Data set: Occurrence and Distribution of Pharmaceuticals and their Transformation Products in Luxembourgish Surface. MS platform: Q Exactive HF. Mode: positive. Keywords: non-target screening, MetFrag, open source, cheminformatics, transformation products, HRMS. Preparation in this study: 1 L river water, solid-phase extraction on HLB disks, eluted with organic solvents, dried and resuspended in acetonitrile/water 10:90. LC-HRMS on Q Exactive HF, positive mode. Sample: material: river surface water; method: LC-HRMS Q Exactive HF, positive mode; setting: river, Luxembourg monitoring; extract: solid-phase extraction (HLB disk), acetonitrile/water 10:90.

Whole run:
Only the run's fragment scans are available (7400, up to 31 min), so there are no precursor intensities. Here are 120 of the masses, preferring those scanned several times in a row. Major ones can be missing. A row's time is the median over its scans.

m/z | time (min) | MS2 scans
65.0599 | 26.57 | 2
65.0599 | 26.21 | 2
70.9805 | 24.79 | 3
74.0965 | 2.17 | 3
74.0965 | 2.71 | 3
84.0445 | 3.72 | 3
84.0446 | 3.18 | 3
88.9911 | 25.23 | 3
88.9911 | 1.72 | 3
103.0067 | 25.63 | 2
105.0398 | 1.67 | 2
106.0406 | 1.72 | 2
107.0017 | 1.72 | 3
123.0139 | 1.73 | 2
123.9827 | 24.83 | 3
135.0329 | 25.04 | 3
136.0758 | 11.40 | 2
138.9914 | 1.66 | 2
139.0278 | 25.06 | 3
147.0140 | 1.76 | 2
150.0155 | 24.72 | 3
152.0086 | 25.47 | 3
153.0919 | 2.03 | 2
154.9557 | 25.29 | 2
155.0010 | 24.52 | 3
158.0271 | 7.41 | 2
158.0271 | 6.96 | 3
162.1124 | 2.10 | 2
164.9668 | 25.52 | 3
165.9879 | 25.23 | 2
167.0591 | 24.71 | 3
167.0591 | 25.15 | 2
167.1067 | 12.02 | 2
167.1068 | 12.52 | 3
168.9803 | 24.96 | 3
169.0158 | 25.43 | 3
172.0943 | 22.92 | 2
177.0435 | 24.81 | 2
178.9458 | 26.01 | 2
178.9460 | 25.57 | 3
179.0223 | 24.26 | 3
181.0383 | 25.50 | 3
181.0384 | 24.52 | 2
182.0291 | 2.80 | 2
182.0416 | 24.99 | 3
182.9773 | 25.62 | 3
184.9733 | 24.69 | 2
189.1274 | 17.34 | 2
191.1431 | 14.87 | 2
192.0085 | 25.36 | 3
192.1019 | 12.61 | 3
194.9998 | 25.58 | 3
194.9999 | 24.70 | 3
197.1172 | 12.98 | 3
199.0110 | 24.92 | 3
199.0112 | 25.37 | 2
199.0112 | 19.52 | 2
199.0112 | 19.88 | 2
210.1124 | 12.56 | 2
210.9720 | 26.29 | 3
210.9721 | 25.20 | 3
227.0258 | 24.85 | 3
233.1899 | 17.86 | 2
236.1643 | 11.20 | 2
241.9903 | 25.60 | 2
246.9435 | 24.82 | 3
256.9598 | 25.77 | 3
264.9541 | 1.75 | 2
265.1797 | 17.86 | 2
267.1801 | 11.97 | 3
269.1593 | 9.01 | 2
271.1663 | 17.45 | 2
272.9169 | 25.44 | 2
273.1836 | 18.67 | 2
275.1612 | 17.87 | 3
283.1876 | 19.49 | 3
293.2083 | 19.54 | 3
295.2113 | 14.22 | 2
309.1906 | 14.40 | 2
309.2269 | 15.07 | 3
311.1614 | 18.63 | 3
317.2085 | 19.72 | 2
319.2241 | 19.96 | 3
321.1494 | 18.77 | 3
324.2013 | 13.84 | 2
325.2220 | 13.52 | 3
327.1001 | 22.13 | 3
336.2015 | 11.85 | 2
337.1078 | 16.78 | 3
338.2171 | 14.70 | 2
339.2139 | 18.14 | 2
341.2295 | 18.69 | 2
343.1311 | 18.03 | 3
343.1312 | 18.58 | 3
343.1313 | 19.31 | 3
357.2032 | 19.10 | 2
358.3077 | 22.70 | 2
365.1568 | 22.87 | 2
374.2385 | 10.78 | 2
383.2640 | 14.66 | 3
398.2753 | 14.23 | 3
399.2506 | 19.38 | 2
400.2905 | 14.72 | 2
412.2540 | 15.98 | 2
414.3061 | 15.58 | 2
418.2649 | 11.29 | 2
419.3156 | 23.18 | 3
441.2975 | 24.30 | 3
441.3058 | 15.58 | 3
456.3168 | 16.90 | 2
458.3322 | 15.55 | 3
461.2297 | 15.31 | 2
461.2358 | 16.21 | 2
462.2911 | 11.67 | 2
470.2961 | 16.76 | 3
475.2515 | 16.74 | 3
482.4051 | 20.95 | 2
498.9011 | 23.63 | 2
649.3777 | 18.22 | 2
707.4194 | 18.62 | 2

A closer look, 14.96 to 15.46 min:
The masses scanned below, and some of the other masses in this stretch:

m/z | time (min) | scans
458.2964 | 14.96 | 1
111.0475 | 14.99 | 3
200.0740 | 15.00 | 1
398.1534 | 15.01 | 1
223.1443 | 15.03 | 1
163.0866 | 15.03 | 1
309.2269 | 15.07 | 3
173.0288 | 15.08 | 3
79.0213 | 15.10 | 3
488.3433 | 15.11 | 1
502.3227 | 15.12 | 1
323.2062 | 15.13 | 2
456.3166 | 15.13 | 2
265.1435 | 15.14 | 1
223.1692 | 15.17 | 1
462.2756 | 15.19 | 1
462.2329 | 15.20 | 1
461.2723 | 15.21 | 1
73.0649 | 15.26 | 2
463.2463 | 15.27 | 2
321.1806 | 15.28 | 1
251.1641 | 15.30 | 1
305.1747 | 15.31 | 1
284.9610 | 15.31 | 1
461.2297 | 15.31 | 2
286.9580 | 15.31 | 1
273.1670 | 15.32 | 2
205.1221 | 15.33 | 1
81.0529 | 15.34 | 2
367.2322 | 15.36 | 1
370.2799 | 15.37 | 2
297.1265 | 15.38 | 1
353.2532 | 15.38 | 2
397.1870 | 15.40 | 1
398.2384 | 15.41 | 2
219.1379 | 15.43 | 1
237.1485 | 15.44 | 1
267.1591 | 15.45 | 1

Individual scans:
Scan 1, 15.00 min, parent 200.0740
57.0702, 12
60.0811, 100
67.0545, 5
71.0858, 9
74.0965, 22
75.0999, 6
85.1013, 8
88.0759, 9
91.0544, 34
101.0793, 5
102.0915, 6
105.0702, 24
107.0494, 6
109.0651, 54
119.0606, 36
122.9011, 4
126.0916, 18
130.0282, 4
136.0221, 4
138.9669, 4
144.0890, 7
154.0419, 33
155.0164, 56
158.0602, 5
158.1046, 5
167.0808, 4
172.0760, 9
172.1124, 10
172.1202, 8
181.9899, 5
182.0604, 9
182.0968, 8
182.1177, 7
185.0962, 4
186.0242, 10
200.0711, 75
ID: Likely formula C9H13NO2S ([M+H]+, ion C9H14NO2S+). Class: Benzene and substituted derivatives.
Peaks: 155.0164 = C7H7O2S+ (C2H7N lost); 136.0221 = C7H6NS+; 126.0916 = C7H12NO+ (C2H2OS lost); 109.0651 = C7H9O+ (C2H5NOS lost); 107.0494 = C7H7O+ (C2H7NOS lost); 105.0702 = C8H9+ (CH5NO2S lost); 102.0915 = C5H12NO+ (C4H2OS lost); 91.0544 = C7H7+ (C2H7NO2S lost); 88.0759 = C4H10NO+ (C5H4OS lost); 85.1013 = C6H13+ (C3HNO2S lost); 71.0858 = C5H11+ (C4H3NO2S lost); 67.0545 = C5H7+ (C4H7NO2S lost); 60.0811 = C3H10N+ (C6H4O2S lost); 57.0702 = C4H9+ (C5H5NO2S lost)

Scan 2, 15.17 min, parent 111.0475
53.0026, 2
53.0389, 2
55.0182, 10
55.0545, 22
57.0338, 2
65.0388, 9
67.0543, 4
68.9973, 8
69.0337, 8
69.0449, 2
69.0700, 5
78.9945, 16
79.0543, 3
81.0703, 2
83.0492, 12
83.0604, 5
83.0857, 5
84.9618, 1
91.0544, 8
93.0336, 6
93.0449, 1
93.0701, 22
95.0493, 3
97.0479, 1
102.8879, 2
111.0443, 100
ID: Not annotated.

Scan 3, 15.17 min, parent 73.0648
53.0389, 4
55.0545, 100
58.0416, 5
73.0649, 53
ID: Likely formula C4H8O ([M+H]+, ion C4H9O+).
Possible structures for C4H8O [M+H]+ (probability): Butanone, CCC(C)=O: 0.47; 2-methylpropanal, CC(C)C=O: 0.11; not listed: 0.42
Peaks: 73.0649 = precursor; 55.0545 = C4H7+ (H2O lost)

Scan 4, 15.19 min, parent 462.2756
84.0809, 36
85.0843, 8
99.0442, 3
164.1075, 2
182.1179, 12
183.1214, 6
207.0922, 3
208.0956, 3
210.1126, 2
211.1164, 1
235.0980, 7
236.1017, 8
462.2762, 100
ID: Fragments with one fitting formula: 99.0442 C5H7O2+, 84.0809 C5H10N+. Possible markers: 84.0809 (lysine or pipecolate immonium).

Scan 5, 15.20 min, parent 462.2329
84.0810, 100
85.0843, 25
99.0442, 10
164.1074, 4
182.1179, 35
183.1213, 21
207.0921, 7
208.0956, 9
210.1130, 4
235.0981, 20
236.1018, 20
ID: [M+H]+ of C25H28N6O3; a weak lead is O=CCCCC(=O)NC1(C(=O)NCc2ccc(-c3ccccc3-c3nn[nH]n3)cc2)CCCC1 or something close to it. Class: Benzene and substituted derivatives. What was isolated is the M+1 isotope of that ion.

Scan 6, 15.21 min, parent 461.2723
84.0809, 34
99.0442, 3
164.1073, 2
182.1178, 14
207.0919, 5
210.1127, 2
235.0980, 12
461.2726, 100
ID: Fragments with one fitting formula: 164.1073 C10H14NO+, 99.0442 C5H7O2+, 84.0809 C5H10N+. Possible markers: 84.0809 (lysine or pipecolate immonium).

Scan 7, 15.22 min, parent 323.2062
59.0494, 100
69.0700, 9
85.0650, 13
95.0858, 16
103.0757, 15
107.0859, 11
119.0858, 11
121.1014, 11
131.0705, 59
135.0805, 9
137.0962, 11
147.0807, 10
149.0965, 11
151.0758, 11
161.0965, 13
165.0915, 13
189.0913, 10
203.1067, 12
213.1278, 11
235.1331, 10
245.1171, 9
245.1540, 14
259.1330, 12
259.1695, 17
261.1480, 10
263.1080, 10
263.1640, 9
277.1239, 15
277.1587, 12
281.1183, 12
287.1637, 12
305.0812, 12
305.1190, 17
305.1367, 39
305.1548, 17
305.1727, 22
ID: Likely formula C15H30O7 ([M+H]+, ion C15H31O7+). A better scan would help confirm this.
Possible structures for C15H30O7 [M+H]+ (probability): CC(O)COC(C)COC(C)COC(C)COC(C)C(=O)O (in silico): 0.15; CC(O)COC(C)COC(C)COC(C)COCCC(=O)O: 0.03; not listed: 0.82
Peaks: 235.1331 = C14H19O3+; 165.0915 = C10H13O2+; 161.0965 = C11H13O+; 151.0758 = C9H11O2+; 149.0965 = C10H13O+; 147.0807 = C10H11O+; 137.0962 = C9H13O+; 135.0805 = C9H11O+; 131.0705 = C6H11O3+ (C9H20O4 lost); 121.1014 = C9H13+; 119.0858 = C9H11+; 107.0859 = C8H11+; 103.0757 = C5H11O2+; 95.0858 = C7H11+; 85.0650 = C5H9O+; 69.0700 = C5H9+; 59.0494 = C3H7O+

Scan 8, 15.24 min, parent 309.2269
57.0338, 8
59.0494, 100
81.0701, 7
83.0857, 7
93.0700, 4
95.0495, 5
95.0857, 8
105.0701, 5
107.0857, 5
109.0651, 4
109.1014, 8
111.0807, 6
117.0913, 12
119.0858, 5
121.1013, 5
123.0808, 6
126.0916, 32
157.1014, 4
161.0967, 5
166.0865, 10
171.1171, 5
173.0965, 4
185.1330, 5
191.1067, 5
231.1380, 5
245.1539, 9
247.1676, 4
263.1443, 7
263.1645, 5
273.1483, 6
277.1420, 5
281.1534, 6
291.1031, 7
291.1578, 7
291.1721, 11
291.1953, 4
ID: Likely formula C15H32O6 ([M+H]+, ion C15H33O6+).
Peaks: 161.0967 = C11H13O+; 157.1014 = C12H13+; 123.0808 = C8H11O+; 121.1013 = C9H13+; 119.0858 = C9H11+; 117.0913 = C6H13O2+ (C9H20O4 lost); 111.0807 = C7H11O+; 109.1014 = C8H13+; 109.0651 = C7H9O+; 107.0857 = C8H11+; 105.0701 = C8H9+; 95.0857 = C7H11+; 95.0495 = C6H7O+; 93.0700 = C7H9+; 83.0857 = C6H11+; 81.0701 = C6H9+; 59.0494 = C3H7O+; 57.0338 = C3H5O+

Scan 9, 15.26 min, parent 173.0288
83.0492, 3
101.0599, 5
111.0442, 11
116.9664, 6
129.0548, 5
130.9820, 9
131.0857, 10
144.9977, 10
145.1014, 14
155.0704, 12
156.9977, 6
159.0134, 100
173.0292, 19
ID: Losses from the precursor: C2H4 to 144.9977. Fragments with one fitting formula: 111.0442 C6H7O2+, 101.0599 C5H9O2+.

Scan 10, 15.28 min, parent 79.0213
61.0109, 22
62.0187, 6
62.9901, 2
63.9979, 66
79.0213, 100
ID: Best structure, with high confidence: Dimethyl sulfoxide, C[S+](C)[O-] (C2H6OS, [M+H]+).
Possible structures for C2H6OS [M+H]+ (probability): Dimethyl sulfoxide, C[S+](C)[O-]: 0.90; not listed: 0.10
Peaks: 79.0213 = precursor; 61.0109 = C2H5S+ (H2O lost)

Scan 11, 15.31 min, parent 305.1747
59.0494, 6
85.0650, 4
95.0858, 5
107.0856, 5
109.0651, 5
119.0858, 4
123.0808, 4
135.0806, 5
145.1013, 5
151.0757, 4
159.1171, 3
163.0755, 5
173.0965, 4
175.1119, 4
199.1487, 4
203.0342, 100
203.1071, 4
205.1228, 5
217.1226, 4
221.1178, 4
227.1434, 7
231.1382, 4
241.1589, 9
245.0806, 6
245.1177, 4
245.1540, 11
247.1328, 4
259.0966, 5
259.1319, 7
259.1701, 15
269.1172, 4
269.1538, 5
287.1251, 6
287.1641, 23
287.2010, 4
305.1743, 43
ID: Ion formula C18H25O4+; adduct and structure open.

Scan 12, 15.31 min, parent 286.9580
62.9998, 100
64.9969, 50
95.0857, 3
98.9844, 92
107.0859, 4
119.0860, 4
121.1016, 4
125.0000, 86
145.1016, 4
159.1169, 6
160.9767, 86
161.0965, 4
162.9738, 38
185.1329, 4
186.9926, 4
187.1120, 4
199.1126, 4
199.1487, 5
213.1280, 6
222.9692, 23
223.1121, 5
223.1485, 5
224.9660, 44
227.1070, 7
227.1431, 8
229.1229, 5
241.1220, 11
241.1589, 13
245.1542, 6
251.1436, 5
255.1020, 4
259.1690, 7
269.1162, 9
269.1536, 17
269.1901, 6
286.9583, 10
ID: Tentatively Tris(2-chloroethyl) phosphate, O=P(OCCCl)(OCCCl)OCCCl (C6H12Cl3O4P, [M+H]+). What was isolated is the M+2 isotope of that ion.

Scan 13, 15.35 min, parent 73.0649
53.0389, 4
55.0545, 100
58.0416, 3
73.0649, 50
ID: Likely formula C4H8O ([M+H]+, ion C4H9O+). Class: Organooxygen compounds.
Possible structures for C4H8O [M+H]+ (probability): Butanone, CCC(C)=O: 0.47; 2-methylpropanal, CC(C)C=O: 0.11; not listed: 0.42
Peaks: 73.0649 = precursor; 55.0545 = C4H7+ (H2O lost)

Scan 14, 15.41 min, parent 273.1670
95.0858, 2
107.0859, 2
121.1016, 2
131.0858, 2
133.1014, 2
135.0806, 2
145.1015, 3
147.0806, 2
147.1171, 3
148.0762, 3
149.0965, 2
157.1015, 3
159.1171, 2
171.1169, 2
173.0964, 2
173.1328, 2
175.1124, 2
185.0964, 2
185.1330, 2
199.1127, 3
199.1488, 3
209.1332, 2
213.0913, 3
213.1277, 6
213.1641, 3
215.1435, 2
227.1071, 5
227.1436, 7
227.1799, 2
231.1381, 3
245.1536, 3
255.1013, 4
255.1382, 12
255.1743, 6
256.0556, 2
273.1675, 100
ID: Fragments with one fitting formula: 173.1328 C13H17+, 171.1169 C13H15+, 159.1171 C12H15+, 157.1015 C12H13+, 147.1171 C11H15+, 145.1015 C11H13+, 133.1014 C10H13+, 131.0858 C10H11+, 121.1016 C9H13+, 107.0859 C8H11+, 95.0858 C7H11+.

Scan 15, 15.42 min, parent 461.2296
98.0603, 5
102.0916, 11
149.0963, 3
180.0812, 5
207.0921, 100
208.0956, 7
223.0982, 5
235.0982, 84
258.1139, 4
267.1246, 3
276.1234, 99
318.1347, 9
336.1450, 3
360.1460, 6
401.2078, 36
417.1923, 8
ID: Likely formula C25H28N6O3 ([M+H]+, ion C25H29N6O3+).
Peaks: 417.1923 = C24H25N4O3+ (CH4N2 lost); 401.2078 = C23H25N6O+ (C2H4O2 lost); 360.1460 = C20H18N5O2+ (C5H11NO lost); 318.1347 = C18H16N5O+ (C7H13NO2 lost); 258.1139 = C15H16NO3+; 235.0982 = C14H11N4+; 223.0982 = C13H11N4+; 207.0921 = C14H11N2+; 180.0812 = C13H10N+; 102.0916 = C5H12NO+; 98.0603 = C5H8NO+

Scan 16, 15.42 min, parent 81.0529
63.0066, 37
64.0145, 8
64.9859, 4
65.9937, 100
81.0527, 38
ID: Tentative composition C5H6N+. What was isolated is the M+1 isotope of that ion.

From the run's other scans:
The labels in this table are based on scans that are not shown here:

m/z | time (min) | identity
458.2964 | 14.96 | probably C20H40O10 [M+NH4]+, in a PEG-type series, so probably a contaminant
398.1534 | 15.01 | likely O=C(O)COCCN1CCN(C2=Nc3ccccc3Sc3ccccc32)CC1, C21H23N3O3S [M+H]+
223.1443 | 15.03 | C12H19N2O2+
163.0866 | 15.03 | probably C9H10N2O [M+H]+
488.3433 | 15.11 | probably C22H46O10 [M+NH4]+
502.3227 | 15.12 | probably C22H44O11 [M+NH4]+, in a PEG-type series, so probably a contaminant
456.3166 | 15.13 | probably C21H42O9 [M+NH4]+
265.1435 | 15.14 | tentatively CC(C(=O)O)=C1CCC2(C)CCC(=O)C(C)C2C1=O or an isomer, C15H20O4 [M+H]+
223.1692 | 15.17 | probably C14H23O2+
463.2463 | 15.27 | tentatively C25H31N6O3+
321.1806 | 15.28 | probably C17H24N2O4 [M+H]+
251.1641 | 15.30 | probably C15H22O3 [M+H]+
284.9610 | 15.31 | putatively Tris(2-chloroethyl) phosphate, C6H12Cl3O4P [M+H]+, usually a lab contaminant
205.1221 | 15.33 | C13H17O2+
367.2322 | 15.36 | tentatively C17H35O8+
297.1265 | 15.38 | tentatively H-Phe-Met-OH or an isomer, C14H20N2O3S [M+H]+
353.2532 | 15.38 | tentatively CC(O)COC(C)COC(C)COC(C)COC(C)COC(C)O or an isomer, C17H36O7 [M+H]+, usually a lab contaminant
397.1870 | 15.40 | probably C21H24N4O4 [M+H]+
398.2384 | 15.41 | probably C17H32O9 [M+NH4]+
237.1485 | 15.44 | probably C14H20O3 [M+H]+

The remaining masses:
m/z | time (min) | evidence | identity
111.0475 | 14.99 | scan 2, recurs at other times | unassigned (perhaps background, or a peak's tail)
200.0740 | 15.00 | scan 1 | probably C9H13NO2S [M+H]+
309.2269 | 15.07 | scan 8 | probably C15H32O6 [M+H]+
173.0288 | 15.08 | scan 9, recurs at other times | unassigned (perhaps background, or a peak's tail)
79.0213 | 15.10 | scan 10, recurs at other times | Dimethyl sulfoxide, C2H6OS [M+H]+, usually a lab contaminant (perhaps background, or a peak's tail)
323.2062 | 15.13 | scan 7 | probably C15H30O7 [M+H]+
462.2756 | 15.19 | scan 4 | unassigned
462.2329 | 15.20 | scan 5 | perhaps an isotope peak of C25H29N6O3+
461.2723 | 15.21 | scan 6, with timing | probably [M+Na]+ of the molecule that gives 456.3166 (C21H42O9)
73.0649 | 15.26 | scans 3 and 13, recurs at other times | probably C4H8O [M+H]+ (perhaps background, or a peak's tail)
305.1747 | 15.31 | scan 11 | probably C18H25O4+
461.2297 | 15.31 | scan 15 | probably C25H28N6O3 [M+H]+
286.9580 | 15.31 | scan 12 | perhaps an isotope peak of C6H13Cl3O4P+
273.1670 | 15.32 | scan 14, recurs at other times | unassigned (perhaps background, or a peak's tail)
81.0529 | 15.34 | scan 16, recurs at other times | perhaps an isotope peak of C5H6N+ (perhaps background, or a peak's tail)
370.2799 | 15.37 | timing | probably [M+NH4]+ of the molecule that gives 353.2532 (tentatively CC(O)COC(C)COC(C)COC(C)COC(C)COC(C)O or an isomer), usually a lab contaminant
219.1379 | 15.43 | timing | probably [M+H-H2O]+ of the molecule that gives 237.1485 (C14H20O3)
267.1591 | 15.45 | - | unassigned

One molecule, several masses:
- At 15.13 min, 2 masses probably come from one molecule, C21H42O9: 456.3166 [M+NH4]+ and 461.2723 [M+Na]+.
- At 15.38 min, 2 masses probably come from one molecule, tentatively CC(O)COC(C)COC(C)COC(C)COC(C)COC(C)O or an isomer (C17H36O7), usually a lab contaminant: 353.2532 [M+H]+ and 370.2799 [M+NH4]+.
- At 15.44 min, 2 masses probably come from one molecule, C14H20O3: 237.1485 [M+H]+ and 219.1379 [M+H-H2O]+.